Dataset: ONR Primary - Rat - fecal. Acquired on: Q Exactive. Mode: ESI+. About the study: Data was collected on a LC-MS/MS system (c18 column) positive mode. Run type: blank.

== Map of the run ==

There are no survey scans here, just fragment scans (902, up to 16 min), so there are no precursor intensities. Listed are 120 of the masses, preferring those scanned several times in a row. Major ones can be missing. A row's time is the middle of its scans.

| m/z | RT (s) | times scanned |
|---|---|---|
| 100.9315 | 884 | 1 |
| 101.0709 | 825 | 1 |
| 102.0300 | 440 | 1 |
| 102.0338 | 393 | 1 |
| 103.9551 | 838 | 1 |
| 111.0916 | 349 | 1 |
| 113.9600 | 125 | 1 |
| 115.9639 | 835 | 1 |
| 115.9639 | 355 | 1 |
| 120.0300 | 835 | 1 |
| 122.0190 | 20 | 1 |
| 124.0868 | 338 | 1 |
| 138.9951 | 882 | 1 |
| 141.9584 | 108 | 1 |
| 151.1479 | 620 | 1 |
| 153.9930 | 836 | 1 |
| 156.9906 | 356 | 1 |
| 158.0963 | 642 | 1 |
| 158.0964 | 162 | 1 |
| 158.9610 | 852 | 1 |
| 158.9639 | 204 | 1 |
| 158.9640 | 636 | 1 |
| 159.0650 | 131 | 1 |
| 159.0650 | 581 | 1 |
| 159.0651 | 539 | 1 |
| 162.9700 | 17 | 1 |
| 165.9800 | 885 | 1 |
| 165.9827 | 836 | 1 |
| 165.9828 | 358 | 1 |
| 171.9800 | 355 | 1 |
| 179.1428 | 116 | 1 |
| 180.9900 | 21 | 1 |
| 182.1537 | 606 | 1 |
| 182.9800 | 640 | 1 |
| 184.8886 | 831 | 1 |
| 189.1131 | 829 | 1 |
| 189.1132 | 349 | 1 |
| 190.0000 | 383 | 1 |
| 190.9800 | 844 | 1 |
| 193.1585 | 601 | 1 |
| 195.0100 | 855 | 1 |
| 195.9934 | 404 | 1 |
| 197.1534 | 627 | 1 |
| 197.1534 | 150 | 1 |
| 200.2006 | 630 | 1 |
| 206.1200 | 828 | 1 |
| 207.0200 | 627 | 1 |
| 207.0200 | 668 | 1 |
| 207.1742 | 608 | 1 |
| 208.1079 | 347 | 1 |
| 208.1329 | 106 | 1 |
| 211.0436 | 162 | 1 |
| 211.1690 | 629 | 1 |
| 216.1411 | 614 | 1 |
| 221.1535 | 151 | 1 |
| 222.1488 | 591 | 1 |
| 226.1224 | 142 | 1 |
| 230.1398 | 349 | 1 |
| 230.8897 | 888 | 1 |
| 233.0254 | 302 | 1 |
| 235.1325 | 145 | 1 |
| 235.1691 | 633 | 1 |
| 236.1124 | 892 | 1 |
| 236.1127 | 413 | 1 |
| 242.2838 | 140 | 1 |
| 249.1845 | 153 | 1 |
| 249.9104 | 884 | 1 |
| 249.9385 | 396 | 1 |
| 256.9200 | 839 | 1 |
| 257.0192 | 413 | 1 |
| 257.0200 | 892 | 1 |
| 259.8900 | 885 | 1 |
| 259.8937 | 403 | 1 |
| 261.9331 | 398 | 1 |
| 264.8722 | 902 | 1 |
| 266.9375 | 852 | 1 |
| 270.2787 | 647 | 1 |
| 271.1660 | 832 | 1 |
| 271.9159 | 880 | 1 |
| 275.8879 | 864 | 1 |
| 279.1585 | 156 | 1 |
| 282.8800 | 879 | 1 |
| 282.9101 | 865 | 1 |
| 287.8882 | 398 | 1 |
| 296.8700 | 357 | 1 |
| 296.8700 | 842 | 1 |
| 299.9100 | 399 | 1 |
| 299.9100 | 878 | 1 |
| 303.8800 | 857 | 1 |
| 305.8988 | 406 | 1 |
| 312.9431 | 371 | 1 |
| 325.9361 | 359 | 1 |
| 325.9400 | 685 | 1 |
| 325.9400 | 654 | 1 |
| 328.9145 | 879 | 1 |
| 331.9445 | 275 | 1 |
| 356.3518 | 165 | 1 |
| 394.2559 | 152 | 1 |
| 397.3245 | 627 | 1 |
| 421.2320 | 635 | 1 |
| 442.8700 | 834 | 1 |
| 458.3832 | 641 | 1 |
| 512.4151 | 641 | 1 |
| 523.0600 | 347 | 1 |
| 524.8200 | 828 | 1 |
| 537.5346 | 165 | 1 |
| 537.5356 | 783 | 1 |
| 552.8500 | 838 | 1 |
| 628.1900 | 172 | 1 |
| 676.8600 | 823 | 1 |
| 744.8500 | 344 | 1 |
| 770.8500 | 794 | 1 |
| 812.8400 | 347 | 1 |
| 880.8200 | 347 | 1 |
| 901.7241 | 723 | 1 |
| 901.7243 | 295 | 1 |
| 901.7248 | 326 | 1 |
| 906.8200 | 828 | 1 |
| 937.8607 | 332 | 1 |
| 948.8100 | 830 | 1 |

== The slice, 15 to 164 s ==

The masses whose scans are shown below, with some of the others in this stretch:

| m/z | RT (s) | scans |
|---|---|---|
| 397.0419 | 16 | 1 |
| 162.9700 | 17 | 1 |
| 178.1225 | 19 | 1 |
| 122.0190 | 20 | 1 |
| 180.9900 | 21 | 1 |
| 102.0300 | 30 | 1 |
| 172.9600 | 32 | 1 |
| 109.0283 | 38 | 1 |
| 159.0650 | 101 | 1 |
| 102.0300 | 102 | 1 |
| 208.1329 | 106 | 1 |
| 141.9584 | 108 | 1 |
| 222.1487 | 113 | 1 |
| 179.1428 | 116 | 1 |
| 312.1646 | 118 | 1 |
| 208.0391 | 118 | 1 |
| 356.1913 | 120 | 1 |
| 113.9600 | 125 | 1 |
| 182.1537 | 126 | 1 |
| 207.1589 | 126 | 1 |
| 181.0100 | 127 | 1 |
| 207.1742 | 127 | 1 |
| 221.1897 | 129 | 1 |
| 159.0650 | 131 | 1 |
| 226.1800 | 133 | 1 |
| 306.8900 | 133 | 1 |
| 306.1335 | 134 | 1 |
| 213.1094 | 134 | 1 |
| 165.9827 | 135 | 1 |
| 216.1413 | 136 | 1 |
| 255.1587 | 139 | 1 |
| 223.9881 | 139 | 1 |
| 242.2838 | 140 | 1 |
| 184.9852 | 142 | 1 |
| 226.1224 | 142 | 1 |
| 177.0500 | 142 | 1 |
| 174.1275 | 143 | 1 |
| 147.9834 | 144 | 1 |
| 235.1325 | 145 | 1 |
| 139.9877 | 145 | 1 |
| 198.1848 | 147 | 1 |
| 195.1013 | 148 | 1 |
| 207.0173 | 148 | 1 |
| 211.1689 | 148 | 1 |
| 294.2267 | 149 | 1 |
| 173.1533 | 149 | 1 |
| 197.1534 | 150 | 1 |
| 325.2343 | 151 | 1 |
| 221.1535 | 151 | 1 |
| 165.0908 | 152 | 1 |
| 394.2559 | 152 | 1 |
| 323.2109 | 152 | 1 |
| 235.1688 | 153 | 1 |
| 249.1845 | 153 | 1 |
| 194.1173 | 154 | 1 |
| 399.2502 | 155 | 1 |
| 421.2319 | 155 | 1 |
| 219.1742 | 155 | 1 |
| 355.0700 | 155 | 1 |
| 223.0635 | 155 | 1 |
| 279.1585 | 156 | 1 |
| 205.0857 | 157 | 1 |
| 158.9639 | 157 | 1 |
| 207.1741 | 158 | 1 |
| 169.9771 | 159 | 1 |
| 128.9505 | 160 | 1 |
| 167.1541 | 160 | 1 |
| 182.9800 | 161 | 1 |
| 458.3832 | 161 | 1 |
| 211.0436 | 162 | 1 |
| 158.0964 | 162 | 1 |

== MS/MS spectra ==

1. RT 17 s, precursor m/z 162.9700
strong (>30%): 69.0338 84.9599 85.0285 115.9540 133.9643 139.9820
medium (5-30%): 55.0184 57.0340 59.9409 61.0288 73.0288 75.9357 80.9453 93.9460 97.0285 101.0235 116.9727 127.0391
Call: Unknown.

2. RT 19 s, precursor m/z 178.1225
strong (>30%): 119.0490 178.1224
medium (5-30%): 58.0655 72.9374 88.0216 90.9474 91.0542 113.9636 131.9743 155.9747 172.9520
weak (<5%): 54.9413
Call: Composition C11H16NO+; not identified further.

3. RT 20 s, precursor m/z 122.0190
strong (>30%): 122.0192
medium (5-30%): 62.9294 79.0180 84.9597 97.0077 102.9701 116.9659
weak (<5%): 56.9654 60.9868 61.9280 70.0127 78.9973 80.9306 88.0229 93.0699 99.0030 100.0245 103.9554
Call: Unassigned.

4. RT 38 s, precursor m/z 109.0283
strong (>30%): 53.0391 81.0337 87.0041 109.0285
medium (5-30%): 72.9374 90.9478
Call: Composition C6H5O2+; not identified further. Confidence 1.00.
Chance of each structure:
5-Hydroxymethyl-2-furancarboxaldehyde, O=Cc1ccc(CO)o1 as [M+H-H2O]+, p=9%
pyrylium-3-carbaldehyde, O=Cc1ccc[o+]c1 as [M]+, p=4%
1,4-benzoquinone, O=C1C=CC(=O)C=C1 as [M+H]+, p=4%
4-oxohexa-2,5-dienoic acid, C=CC(=O)C=CC(=O)O as [M+H-H2O]+, p=4%
other, p=79%
Peak formulas, by exact mass:
109.0285: precursor
81.0337: C5H5O+ loss of CO
53.0391: C4H5+ loss of C2O2

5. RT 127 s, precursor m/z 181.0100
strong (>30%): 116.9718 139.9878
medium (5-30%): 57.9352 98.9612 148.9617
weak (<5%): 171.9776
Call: Likely inorganic or metal-containing ion. Confidence 0.80.

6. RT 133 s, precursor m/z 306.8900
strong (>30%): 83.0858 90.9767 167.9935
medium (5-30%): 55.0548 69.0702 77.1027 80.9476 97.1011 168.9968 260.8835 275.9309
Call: Likely inorganic or metal-containing ion. This scan alone may not settle the call. Confidence 0.78.

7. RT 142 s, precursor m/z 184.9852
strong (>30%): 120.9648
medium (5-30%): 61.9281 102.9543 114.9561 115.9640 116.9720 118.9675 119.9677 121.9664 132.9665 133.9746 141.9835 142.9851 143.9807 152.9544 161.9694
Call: Likely inorganic or metal-containing ion. Confidence 0.80.

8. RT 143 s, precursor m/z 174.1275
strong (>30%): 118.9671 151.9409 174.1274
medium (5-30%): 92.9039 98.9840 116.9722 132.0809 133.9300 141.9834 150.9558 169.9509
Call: Composition C12H16N+; not identified further. This scan alone may not settle the call.

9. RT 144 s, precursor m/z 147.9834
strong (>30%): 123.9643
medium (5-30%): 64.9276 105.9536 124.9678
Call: Likely inorganic or metal-containing ion. Confidence 0.80.

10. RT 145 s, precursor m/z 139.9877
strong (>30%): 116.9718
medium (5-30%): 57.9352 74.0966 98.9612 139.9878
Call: Likely inorganic or metal-containing ion. This scan alone may not settle the call. Confidence 0.78.

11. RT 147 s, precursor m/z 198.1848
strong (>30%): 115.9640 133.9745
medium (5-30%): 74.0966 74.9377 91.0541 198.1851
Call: Tentative composition C12H24NO+. This scan alone may not settle the call. Much of the strong signal is not assigned to this ion.

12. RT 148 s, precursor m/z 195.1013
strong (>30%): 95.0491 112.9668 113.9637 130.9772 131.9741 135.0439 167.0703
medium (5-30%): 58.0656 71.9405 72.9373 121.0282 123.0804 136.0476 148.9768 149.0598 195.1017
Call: [M+H]+ of C11H14O3; a weak lead is Ethyl 4-ethoxybenzoate, CCOC(=O)c1ccc(OCC)cc1 or something close to it.

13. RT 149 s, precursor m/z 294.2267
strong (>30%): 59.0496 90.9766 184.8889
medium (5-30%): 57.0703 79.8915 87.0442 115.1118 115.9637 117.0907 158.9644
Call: Tentative composition C14H32NO5+. Confidence 0.82.
Peak formulas, by exact mass:
117.0907: C6H13O2+
115.1118: C7H15O+
87.0442: C4H7O2+
59.0496: C3H7O+
57.0703: C4H9+

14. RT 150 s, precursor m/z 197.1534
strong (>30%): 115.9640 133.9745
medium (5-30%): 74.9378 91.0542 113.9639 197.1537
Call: Tentative composition C12H21O2+. Much of the strong signal is not assigned to this ion.

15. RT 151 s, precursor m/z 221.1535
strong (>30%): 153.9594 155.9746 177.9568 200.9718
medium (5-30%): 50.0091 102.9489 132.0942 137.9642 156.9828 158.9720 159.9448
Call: Composition C14H21O2+; not identified further. This scan alone may not settle the call. Much of the strong signal is not assigned to this ion.

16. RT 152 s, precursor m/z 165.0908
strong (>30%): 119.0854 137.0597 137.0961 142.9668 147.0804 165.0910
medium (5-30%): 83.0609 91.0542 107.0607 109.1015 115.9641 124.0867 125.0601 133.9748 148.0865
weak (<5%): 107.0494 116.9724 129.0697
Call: Ion C10H13O2+, likely [M+H]+ of C10H12O2; structure open. Confidence 0.81.
Chance of each structure for C10H12O2 [M+H]+:
Thymoquinone, CC1=CC(=O)C(C(C)C)=CC1=O, p=18%
3-methyl-6-propan-2-ylcyclohexa-3,5-diene-1,2-dione, CC1=CC=C(C(C)C)C(=O)C1=O, p=9%
2-methyl-6-propan-2-ylcyclohexa-2,5-diene-1,4-dione, CC1=CC(=O)C=C(C(C)C)C1=O, p=7%
2-ethylidene-4-propan-2-ylcyclopent-4-ene-1,3-dione, CC=C1C(=O)C=C(C(C)C)C1=O, p=5%
2,6-dimethyl-2,3-dihydro-1-benzofuran-4-ol, Cc1cc(O)c2c(c1)OC(C)C2, p=4%
other, p=57%
Peak formulas, by exact mass:
165.0910: precursor
147.0804: C10H11O+ loss of H2O
137.0961: C9H13O+ loss of CO
137.0597: C8H9O2+ loss of C2H4
129.0697: C10H9+ loss of 2 H2O
125.0601: C7H9O2+ loss of C3H4
119.0854: C9H11+ loss of CH2O2
109.1015: C8H13+ loss of C2O2
107.0494: C7H7O+ loss of C3H6O
91.0542: C7H7+ loss of C3H6O2

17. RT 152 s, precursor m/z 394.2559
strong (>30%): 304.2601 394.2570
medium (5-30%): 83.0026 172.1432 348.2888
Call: Tentative composition C20H37NNaO5+. This scan alone may not settle the call. Confidence 0.89.
Chance of each structure for C20H37NO5 [M+Na]+:
2-(hexadecanoylamino)butanedioic acid, CCCCCCCCCCCCCCCC(=O)NC(CC(=O)O)C(=O)O, p=13%
other, p=87%
Peak formulas, by exact mass:
394.2570: precursor
304.2601: C18H35NNaO+ loss of C2H2O4

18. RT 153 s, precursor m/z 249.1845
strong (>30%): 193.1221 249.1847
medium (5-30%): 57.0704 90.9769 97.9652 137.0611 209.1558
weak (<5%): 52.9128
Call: Tentatively 3',5'-Bis(tert-butyl)-4'-hydroxyacetophenone, CC(=O)c1cc(C(C)(C)C)c(O)c(C(C)(C)C)c1 (C16H24O2, [M+H]+). This scan alone may not settle the call. Confidence 0.63.
Chance of each structure for C16H24O2 [M+H]+:
3',5'-Bis(tert-butyl)-4'-hydroxyacetophenone, CC(=O)c1cc(C(C)(C)C)c(O)c(C(C)(C)C)c1, p=63%
3,5-ditert-butyl-2-methoxybenzaldehyde, COc1c(C=O)cc(C(C)(C)C)cc1C(C)(C)C, p=4%
other, p=33%
Peak formulas, by exact mass:
249.1847: precursor
193.1221: C12H17O2+ loss of C4H8
57.0704: C4H9+

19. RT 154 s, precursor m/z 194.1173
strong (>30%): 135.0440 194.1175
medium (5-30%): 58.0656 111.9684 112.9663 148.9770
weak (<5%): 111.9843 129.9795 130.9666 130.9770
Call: Ion C11H16NO2+, likely [M]+ of C11H16NO2; structure open. Confidence 0.73.
Chance of each structure for C11H16NO2 [M]+:
(4-carboxyphenyl)methyl-trimethylazanium, C[N+](C)(C)Cc1ccc(C(=O)O)cc1, p=32%
other, p=68%
Peak formulas, by exact mass:
194.1175: precursor
135.0440: C8H7O2+ loss of C3H9N
58.0656: C3H8N+

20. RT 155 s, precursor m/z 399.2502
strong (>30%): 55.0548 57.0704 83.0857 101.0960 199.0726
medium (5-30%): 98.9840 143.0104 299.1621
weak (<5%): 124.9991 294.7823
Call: Tentatively Tri(butoxyethyl)phosphate, CCCCOCCOP(=O)(OCCOCCCC)OCCOCCCC (C18H39O7P, [M+H]+). Confidence 0.55. Likely class: Organic phosphoric acids and derivatives.
Chance of each structure for C18H39O7P [M+H]+:
Tri(butoxyethyl)phosphate, CCCCOCCOP(=O)(OCCOCCCC)OCCOCCCC, p=55%
other, p=45%
Peak formulas, by exact mass:
299.1621: C12H28O6P+
199.0726: C6H16O5P+
143.0104: C2H8O5P+
124.9991: C2H6O4P+
101.0960: C6H13O+
98.9840: H4O4P+
83.0857: C6H11+
57.0704: C4H9+
55.0548: C4H7+

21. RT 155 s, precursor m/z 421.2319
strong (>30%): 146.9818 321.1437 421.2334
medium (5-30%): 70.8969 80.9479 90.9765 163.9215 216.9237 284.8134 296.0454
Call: Elutes with scan 20, and together they fit one molecule, C18H39O7P, as [M+H]+ there and [M+Na]+ here. [M+Na]+ of C18H39O7P; probably Tri(butoxyethyl)phosphate, CCCCOCCOP(=O)(OCCOCCCC)OCCOCCCC or a near isomer.

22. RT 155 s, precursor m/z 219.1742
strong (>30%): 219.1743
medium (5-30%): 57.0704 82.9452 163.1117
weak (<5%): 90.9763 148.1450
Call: Ion C15H23O+, likely [M+H]+ of C15H22O; structure open. Confidence 0.88.
Chance of each structure:
3,5-Di-tert-butylbenzaldehyde, CC(C)(C)c1cc(C=O)cc(C(C)(C)C)c1 as [M+H]+, p=30%
3,5-Di-tert-butyl-4-hydroxybenzyl alcohol, CC(C)(C)c1cc(CO)cc(C(C)(C)C)c1O as [M+H-H2O]+, p=4%
1-(4-tert-butylphenyl)-2,2-dimethylpropan-1-one, CC(C)(C)C(=O)c1ccc(C(C)(C)C)cc1 as [M+H]+, p=4%
other, p=62%
Peak formulas, by exact mass:
219.1743: precursor
163.1117: C11H15O+ loss of C4H8
57.0704: C4H9+

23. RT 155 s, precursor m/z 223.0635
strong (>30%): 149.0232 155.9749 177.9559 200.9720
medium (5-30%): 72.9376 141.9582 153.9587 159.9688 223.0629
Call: Likely inorganic or metal-containing ion. Confidence 0.80.

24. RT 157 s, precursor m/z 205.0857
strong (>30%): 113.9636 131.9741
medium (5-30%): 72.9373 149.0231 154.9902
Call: Composition C12H13O3+; not identified further. This scan alone may not settle the call. Much of the strong signal is not assigned to this ion.

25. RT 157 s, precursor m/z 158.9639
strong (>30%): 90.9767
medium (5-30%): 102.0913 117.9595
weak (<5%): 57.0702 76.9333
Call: Likely salt cluster ion. Confidence 0.80.

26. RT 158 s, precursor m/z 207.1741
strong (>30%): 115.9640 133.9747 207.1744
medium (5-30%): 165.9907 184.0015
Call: Tentative composition C14H23O+. This spectrum alone may not be enough to confirm it. Much of the strong signal is not assigned to this ion.

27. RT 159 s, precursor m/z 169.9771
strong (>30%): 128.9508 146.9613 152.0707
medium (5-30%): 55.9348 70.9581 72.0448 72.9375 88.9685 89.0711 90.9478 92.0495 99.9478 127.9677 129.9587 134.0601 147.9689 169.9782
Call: Likely inorganic or metal-containing ion. Confidence 0.80.

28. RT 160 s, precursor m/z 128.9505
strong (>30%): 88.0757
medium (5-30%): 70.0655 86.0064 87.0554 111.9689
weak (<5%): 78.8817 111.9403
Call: No annotation.

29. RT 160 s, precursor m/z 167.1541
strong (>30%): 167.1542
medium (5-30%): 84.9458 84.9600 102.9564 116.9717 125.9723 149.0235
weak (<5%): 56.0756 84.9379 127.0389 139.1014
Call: Tentative composition C10H19N2+. Another ion of the same compound would help confirm this.

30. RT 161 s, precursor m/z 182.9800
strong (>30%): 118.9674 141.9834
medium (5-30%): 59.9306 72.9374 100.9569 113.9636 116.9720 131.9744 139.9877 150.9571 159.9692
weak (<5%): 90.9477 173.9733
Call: Likely inorganic or metal-containing ion. Confidence 0.80.

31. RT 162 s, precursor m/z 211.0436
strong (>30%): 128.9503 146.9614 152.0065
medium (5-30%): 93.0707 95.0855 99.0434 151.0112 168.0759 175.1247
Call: Likely inorganic or metal-containing ion. This scan alone may not settle the call. Confidence 0.78.

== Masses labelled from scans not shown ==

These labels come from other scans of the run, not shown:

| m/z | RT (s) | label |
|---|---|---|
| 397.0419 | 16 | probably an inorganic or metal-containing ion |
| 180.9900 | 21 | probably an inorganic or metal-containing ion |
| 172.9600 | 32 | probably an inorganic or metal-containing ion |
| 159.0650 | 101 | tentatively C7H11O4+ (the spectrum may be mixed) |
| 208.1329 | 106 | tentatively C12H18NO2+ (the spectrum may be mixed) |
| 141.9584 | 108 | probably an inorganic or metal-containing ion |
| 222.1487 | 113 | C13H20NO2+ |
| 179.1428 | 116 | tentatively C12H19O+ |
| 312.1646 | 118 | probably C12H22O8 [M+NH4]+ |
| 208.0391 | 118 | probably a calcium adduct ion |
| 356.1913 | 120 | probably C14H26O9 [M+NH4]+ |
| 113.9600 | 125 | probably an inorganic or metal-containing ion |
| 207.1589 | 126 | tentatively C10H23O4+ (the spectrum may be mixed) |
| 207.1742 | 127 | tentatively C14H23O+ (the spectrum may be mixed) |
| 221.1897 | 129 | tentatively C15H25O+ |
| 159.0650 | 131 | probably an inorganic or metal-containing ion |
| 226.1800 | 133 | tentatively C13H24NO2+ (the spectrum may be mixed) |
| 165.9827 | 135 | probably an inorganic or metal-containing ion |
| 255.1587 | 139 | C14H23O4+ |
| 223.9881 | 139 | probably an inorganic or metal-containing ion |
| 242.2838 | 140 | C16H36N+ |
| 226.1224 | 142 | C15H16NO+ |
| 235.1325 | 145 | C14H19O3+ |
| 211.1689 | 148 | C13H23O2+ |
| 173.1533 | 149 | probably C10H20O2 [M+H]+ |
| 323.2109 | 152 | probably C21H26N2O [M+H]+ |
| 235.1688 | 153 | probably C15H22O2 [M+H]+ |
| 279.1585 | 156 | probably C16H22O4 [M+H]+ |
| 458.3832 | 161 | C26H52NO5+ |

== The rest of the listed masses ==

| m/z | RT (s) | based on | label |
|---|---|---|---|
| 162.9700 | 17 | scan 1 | unlabelled |
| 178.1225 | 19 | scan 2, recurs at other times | probably C11H16NO+ (perhaps background, or a peak's tail) |
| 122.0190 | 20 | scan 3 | unlabelled |
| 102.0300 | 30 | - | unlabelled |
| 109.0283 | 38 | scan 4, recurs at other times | C6H5O2+ (perhaps background, or a peak's tail) |
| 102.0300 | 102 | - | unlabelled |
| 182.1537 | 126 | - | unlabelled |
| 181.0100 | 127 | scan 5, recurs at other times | probably an inorganic or metal-containing ion (perhaps background, or a peak's tail) |
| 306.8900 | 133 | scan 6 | probably an inorganic or metal-containing ion |
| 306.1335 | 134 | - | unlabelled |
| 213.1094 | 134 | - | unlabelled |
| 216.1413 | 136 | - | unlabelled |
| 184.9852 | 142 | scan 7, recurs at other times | probably an inorganic or metal-containing ion (perhaps background, or a peak's tail) |
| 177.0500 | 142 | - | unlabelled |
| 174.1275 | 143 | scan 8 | probably C12H16N+ |
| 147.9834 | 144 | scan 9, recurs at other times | probably an inorganic or metal-containing ion (perhaps background, or a peak's tail) |
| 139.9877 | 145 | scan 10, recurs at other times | probably an inorganic or metal-containing ion (perhaps background, or a peak's tail) |
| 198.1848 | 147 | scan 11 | tentatively C12H24NO+ (the spectrum may be mixed) |
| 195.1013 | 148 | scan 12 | tentatively Ethyl 4-ethoxybenzoate or an isomer, C11H14O3 [M+H]+ |
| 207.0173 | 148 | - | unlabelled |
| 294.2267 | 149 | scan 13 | tentatively C14H32NO5+ |
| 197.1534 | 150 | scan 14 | tentatively C12H21O2+ (the spectrum may be mixed) |
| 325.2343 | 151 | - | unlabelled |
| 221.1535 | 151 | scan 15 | probably C14H21O2+ (the spectrum may be mixed) |
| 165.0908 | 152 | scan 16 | probably C10H12O2 [M+H]+ |
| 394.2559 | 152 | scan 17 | tentatively C20H37NNaO5+ |
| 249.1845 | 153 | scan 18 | tentatively 3',5'-Bis(tert-butyl)-4'-hydroxyacetophenone, C16H24O2 [M+H]+, usually a lab contaminant |
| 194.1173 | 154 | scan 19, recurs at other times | probably C11H16NO2 [M]+ (perhaps background, or a peak's tail) |
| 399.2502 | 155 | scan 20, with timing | probably [M+H]+ of the molecule that gives 421.2319 (likely Tri(butoxyethyl)phosphate or an isomer), usually a lab contaminant |
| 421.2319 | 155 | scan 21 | likely Tri(butoxyethyl)phosphate or an isomer, C18H39O7P [M+Na]+, usually a lab contaminant |
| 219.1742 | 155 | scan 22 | probably C15H22O [M+H]+ |
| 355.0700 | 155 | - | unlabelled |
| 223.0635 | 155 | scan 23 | probably an inorganic or metal-containing ion |
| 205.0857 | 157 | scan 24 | probably C12H13O3+ (the spectrum may be mixed) |
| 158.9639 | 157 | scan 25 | probably a salt cluster ion |
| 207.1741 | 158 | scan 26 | tentatively C14H23O+ (the spectrum may be mixed) |
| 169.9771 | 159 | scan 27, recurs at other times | probably an inorganic or metal-containing ion (perhaps background, or a peak's tail) |
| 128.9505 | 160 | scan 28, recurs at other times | unlabelled (perhaps background, or a peak's tail) |
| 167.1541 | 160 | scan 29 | tentatively C10H19N2+ |
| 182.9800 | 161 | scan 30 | probably an inorganic or metal-containing ion |
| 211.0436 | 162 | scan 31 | probably an inorganic or metal-containing ion |
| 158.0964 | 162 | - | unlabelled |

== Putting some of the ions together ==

- At 155 s, 2 masses probably come from one molecule, likely Tri(butoxyethyl)phosphate or an isomer (C18H39O7P), usually a lab contaminant: 421.2319 [M+Na]+ and 399.2502 [M+H]+.